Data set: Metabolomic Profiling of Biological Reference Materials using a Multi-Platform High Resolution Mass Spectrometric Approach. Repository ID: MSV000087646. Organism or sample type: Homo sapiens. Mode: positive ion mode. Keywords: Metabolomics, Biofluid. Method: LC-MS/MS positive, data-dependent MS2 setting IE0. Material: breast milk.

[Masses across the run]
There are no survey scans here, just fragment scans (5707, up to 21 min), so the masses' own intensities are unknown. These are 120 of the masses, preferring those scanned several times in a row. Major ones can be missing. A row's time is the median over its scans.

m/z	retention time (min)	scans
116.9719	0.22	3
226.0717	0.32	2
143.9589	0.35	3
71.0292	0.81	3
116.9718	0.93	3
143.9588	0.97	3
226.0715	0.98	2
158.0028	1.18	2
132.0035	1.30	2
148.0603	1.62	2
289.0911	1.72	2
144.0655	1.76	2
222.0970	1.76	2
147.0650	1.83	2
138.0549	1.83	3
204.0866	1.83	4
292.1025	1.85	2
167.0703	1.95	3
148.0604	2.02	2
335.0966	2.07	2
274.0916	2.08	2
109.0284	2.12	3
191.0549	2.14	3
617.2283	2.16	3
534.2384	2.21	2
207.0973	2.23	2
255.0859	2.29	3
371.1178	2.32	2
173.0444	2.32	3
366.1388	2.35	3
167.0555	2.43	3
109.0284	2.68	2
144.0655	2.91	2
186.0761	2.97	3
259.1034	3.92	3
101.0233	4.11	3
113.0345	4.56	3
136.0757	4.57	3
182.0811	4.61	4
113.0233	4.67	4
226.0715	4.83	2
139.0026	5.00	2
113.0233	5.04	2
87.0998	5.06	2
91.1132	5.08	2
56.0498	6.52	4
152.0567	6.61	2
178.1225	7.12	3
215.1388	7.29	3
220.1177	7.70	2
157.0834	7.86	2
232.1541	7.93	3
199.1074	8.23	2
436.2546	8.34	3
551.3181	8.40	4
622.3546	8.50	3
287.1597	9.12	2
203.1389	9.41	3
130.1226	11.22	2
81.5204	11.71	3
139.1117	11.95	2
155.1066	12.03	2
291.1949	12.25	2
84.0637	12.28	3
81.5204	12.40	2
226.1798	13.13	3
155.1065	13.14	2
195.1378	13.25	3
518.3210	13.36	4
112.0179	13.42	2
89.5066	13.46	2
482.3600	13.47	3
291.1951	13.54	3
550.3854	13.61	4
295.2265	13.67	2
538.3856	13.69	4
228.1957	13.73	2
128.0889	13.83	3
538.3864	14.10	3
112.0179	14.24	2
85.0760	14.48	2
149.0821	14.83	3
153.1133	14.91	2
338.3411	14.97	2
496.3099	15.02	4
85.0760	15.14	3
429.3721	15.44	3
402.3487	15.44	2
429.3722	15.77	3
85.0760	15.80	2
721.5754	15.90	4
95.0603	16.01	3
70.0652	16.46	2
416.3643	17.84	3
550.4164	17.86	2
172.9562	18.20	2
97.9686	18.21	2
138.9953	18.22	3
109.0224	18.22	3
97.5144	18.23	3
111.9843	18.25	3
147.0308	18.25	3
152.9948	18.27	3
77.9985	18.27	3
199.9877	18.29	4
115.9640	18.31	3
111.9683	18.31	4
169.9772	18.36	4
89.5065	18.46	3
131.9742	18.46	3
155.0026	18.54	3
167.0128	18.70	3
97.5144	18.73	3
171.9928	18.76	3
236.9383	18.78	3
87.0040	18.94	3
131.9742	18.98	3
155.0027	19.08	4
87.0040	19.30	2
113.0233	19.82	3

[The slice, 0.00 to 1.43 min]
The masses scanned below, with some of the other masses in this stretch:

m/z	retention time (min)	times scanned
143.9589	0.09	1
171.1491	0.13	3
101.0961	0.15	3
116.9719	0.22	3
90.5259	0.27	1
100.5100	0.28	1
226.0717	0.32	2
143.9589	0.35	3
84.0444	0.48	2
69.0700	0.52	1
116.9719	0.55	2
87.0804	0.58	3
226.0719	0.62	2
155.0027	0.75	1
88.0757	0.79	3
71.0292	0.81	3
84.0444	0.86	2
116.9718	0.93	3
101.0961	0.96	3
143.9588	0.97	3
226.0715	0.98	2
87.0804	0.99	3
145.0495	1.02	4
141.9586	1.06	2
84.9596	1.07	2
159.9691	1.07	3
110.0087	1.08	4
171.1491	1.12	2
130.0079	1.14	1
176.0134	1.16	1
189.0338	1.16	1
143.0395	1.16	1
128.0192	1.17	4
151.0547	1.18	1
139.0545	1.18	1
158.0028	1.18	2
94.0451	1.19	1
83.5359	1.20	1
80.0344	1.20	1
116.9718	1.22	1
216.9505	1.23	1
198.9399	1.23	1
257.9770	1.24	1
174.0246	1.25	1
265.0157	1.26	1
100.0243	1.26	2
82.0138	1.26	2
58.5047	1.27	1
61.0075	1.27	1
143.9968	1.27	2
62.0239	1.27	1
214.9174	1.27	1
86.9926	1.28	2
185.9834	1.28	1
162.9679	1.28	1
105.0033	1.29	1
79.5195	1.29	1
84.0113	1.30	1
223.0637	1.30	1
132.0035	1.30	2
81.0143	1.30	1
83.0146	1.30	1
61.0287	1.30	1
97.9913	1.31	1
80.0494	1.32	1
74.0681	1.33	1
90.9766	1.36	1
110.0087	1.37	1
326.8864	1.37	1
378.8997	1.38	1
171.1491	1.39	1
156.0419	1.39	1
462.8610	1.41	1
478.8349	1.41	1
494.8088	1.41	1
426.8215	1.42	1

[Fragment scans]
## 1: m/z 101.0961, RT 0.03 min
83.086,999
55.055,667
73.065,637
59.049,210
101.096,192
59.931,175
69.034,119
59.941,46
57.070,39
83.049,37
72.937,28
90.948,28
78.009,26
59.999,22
Likely formula C6H12O ([M+H]+, ion C6H13O+). Confidence 0.79.
Peaks: 55.055 = C4H7+; 59.049 = C3H7O+; 73.065 = C4H9O+; 83.086 = C6H11+; 101.096 = precursor

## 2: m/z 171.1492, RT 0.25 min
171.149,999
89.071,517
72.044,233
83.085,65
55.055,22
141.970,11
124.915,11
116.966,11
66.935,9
Likely formula C9H18N2O ([M+H]+, ion C9H19N2O+). Confidence 0.90.
Candidates for C9H18N2O [M+H]+, with the chance of each: 3-Cyclohexyl-1,1-dimethylurea, CN(C)C(=O)NC1CCCCC1 0.28; something else 0.72
Peaks: 55.055 = C4H7+; 72.044 = C3H6NO+; 83.085 = C6H11+; 89.071 = C3H9N2O+; 171.149 = precursor

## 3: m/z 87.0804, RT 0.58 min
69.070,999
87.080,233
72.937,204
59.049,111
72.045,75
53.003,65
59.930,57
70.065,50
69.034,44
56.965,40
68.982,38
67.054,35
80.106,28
Likely formula C5H10O ([M+H]+, ion C5H11O+). Confidence 0.99. Class: Organooxygen compounds.
Candidates for C5H10O [M+H]+, with the chance of each: Cyclopentanol, OC1CCCC1 0.19; 2-methyl-3-buten-2-ol, C=CC(C)(C)O 0.05; something else 0.76
Peaks: 59.049 = C3H7O+; 69.070 = C5H9+; 87.080 = precursor

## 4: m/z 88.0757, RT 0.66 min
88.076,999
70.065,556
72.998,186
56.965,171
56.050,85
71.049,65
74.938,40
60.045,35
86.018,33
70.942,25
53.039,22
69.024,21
Composition C4H10NO+; not identified further. May be an in-source fragment. Confidence 1.00.
Peaks: 56.050 = C3H6N+; 60.045 = C2H6NO+; 70.065 = C4H8N+; 71.049 = C4H7O+; 88.076 = precursor

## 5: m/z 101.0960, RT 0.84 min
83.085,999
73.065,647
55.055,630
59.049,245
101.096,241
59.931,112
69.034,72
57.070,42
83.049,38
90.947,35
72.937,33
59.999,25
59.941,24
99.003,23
Likely formula C6H12O ([M+H]+, ion C6H13O+). Confidence 0.79.
Peaks: 55.055 = C4H7+; 57.070 = C4H9+; 59.049 = C3H7O+; 73.065 = C4H9O+; 83.085 = C6H11+; 101.096 = precursor

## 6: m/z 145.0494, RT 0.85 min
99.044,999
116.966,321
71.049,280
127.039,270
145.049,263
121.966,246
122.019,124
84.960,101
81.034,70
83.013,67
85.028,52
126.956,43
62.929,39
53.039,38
Composition C6H9O4+; not identified further. Confidence 1.00.
Peaks: 71.049 = C4H7O+; 81.034 = C5H5O+; 83.013 = C4H3O2+; 85.028 = C4H5O2+; 99.044 = C5H7O2+; 127.039 = C6H7O3+; 145.049 = precursor

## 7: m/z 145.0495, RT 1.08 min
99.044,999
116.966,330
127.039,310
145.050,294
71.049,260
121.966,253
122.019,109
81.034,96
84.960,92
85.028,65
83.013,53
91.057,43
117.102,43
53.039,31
Composition C6H9O4+; not identified further. Confidence 1.00.
Peaks: 71.049 = C4H7O+; 81.034 = C5H5O+; 83.013 = C4H3O2+; 85.028 = C4H5O2+; 99.044 = C5H7O2+; 127.039 = C6H7O3+; 145.050 = precursor

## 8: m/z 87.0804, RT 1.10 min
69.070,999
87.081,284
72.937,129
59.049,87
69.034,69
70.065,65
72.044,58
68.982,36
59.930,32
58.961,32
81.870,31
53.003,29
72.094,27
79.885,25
Likely formula C5H10O ([M+H]+, ion C5H11O+). Confidence 0.98. Class: Organooxygen compounds.
Candidates for C5H10O [M+H]+, with the chance of each: Cyclopentanol, OC1CCCC1 0.18; 2-methyl-3-buten-2-ol, C=CC(C)(C)O 0.05; something else 0.77
Peaks: 59.049 = C3H7O+; 69.070 = C5H9+; 87.081 = precursor

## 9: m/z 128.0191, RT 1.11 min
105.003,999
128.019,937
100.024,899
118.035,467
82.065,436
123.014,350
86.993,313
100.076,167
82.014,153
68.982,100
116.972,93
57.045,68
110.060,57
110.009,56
Reads as magnesium adduct ion (MgC3H6NO3+). Confidence 0.67.

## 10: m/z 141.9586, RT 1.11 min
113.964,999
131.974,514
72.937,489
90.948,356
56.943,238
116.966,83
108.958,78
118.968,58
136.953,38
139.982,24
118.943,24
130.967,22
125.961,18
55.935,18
Likely inorganic or metal-containing ion. Confidence 0.80.

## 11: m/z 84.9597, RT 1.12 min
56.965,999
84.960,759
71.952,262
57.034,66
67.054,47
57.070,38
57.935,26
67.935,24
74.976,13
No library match. No formula scored well. Precursor loses CO to 56.965.

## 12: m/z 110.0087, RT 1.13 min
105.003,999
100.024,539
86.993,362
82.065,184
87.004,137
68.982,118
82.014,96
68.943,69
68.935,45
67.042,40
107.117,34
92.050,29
Reads as magnesium adduct ion (MgC3H4NO2+). Confidence 0.96.

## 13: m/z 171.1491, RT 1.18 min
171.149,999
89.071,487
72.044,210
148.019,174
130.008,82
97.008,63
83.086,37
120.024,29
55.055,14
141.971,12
Likely formula C9H18N2O ([M+H]+, ion C9H19N2O+). Confidence 0.77.
Candidates for C9H18N2O [M+H]+, with the chance of each: 3-Cyclohexyl-1,1-dimethylurea, CN(C)C(=O)NC1CCCCC1 0.42; something else 0.58
Peaks: 72.044 = C3H6NO+; 83.086 = C6H11+; 89.071 = C3H9N2O+; 171.149 = precursor

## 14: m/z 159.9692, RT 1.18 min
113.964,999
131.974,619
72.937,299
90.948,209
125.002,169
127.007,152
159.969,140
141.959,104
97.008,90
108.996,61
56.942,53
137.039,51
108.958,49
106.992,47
Likely inorganic or metal-containing ion. Confidence 0.80.

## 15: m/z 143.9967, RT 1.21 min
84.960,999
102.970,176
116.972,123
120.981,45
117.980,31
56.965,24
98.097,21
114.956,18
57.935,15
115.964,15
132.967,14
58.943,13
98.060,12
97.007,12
Likely inorganic or metal-containing ion. Confidence 0.80.

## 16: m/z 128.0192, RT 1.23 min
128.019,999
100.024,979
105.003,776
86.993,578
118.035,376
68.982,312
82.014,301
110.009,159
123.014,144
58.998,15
Reads as magnesium adduct ion (MgC3H6NO3+). Confidence 0.73.

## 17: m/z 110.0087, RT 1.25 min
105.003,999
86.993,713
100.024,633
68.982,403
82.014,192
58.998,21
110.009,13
Reads as magnesium adduct ion (MgC3H4NO2+). Confidence 0.97.

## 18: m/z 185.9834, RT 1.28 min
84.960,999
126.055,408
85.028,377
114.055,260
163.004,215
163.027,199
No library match. No formula scored well.

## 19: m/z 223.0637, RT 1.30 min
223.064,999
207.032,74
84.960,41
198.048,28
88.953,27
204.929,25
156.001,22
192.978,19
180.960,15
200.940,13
Likely siloxane background ion. This scan alone may not settle the call. Confidence 0.93.

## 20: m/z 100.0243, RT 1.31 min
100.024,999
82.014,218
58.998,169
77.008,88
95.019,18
Reads as magnesium adduct ion (MgC2H6NO2+). Confidence 0.88.

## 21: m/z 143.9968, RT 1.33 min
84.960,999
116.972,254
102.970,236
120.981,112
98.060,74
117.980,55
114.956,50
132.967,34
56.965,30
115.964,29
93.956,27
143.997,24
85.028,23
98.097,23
Likely inorganic or metal-containing ion. Confidence 0.80.

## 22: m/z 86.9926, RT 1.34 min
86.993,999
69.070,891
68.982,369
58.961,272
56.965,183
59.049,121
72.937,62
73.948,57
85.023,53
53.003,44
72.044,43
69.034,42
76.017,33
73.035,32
Likely inorganic or metal-containing ion. This scan alone may not settle the call. Confidence 0.78.

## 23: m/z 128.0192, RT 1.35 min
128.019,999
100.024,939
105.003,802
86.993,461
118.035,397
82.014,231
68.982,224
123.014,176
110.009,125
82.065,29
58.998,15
Reads as magnesium adduct ion (MgC3H6NO3+). Confidence 0.73.

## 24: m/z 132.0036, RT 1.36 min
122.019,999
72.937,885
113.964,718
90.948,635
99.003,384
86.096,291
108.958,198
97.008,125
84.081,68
Likely inorganic or metal-containing ion. This scan alone may not settle the call. Confidence 0.78.

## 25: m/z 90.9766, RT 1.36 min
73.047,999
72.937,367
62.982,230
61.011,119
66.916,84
Likely salt cluster ion. Confidence 0.95.

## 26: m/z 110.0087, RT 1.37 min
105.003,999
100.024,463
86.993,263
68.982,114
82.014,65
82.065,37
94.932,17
Reads as magnesium adduct ion (MgC3H4NO2+). Confidence 0.96.

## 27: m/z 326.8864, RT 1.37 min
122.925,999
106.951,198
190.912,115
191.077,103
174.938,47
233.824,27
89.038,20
Likely inorganic or metal-containing ion. Confidence 0.80.

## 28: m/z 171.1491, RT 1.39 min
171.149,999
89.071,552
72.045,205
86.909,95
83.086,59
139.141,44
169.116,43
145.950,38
Likely formula C9H18N2O ([M+H]+, ion C9H19N2O+). Confidence 0.87.
Candidates for C9H18N2O [M+H]+, with the chance of each: 3-Cyclohexyl-1,1-dimethylurea, CN(C)C(=O)NC1CCCCC1 0.27; something else 0.73
Peaks: 72.045 = C3H6NO+; 83.086 = C6H11+; 89.071 = C3H9N2O+; 171.149 = precursor

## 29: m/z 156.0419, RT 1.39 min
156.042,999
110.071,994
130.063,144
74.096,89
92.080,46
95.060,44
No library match. No formula scored well.

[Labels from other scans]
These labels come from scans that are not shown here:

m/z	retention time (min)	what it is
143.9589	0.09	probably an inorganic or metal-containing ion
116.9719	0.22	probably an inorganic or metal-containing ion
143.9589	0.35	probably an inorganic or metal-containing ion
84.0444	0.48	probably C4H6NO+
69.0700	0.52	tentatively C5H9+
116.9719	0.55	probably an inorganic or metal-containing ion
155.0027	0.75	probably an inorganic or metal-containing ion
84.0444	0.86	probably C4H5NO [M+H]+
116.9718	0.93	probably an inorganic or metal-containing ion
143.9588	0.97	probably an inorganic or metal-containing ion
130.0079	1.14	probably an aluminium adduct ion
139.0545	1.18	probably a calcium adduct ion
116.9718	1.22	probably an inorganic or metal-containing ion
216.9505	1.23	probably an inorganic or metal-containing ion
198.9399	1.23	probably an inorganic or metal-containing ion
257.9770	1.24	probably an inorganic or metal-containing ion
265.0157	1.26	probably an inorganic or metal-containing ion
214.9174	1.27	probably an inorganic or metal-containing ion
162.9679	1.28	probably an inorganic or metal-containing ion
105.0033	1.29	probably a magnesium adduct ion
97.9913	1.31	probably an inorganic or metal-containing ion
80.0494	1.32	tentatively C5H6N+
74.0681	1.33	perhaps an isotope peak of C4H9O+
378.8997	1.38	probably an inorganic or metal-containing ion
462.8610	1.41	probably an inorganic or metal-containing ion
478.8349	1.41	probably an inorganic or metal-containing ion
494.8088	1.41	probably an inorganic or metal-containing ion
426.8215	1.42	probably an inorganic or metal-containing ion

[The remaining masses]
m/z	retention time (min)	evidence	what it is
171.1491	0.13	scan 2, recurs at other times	probably C9H18N2O [M+H]+ (perhaps background, or a peak's tail)
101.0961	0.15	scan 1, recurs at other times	probably C6H12O [M+H]+ (perhaps background, or a peak's tail)
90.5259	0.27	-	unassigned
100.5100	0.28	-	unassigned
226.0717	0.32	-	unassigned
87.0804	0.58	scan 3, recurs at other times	probably C5H10O [M+H]+ (perhaps background, or a peak's tail)
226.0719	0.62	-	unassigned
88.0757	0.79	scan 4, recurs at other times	C4H10NO+ (perhaps background, or a peak's tail)
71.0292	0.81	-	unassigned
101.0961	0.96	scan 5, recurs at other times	probably C6H12O [M+H]+ (perhaps background, or a peak's tail)
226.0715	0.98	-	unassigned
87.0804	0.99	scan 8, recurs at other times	probably C5H10O [M+H]+ (perhaps background, or a peak's tail)
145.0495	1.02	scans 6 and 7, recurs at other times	C6H9O4+ (perhaps background, or a peak's tail)
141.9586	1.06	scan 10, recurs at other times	probably an inorganic or metal-containing ion (perhaps background, or a peak's tail)
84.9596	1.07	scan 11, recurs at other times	unassigned (perhaps background, or a peak's tail)
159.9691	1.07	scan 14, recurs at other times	probably an inorganic or metal-containing ion (perhaps background, or a peak's tail)
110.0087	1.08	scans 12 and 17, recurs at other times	probably a magnesium adduct ion (perhaps background, or a peak's tail)
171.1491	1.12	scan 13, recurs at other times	probably C9H18N2O [M+H]+ (perhaps background, or a peak's tail)
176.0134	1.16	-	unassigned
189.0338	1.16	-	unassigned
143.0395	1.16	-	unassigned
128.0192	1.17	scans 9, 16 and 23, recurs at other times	probably a magnesium adduct ion (perhaps background, or a peak's tail)
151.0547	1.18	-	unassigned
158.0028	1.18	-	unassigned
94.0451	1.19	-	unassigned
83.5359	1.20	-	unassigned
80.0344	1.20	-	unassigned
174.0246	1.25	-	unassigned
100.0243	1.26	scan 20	probably a magnesium adduct ion
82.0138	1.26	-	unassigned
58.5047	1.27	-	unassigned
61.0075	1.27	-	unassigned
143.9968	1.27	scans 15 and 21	probably an inorganic or metal-containing ion
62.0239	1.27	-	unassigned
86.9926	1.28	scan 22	probably an inorganic or metal-containing ion
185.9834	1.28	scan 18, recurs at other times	unassigned (perhaps background, or a peak's tail)
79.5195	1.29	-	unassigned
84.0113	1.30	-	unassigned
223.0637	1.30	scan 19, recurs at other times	probably a siloxane background ion (perhaps background, or a peak's tail)
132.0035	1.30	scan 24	probably an inorganic or metal-containing ion
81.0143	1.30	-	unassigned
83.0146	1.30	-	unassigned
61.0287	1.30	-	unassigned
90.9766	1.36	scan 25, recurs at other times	probably a salt cluster ion (perhaps background, or a peak's tail)
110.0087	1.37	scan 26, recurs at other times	probably a magnesium adduct ion (perhaps background, or a peak's tail)
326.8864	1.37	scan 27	probably an inorganic or metal-containing ion
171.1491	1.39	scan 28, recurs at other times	probably C9H18N2O [M+H]+ (perhaps background, or a peak's tail)
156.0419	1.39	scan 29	unassigned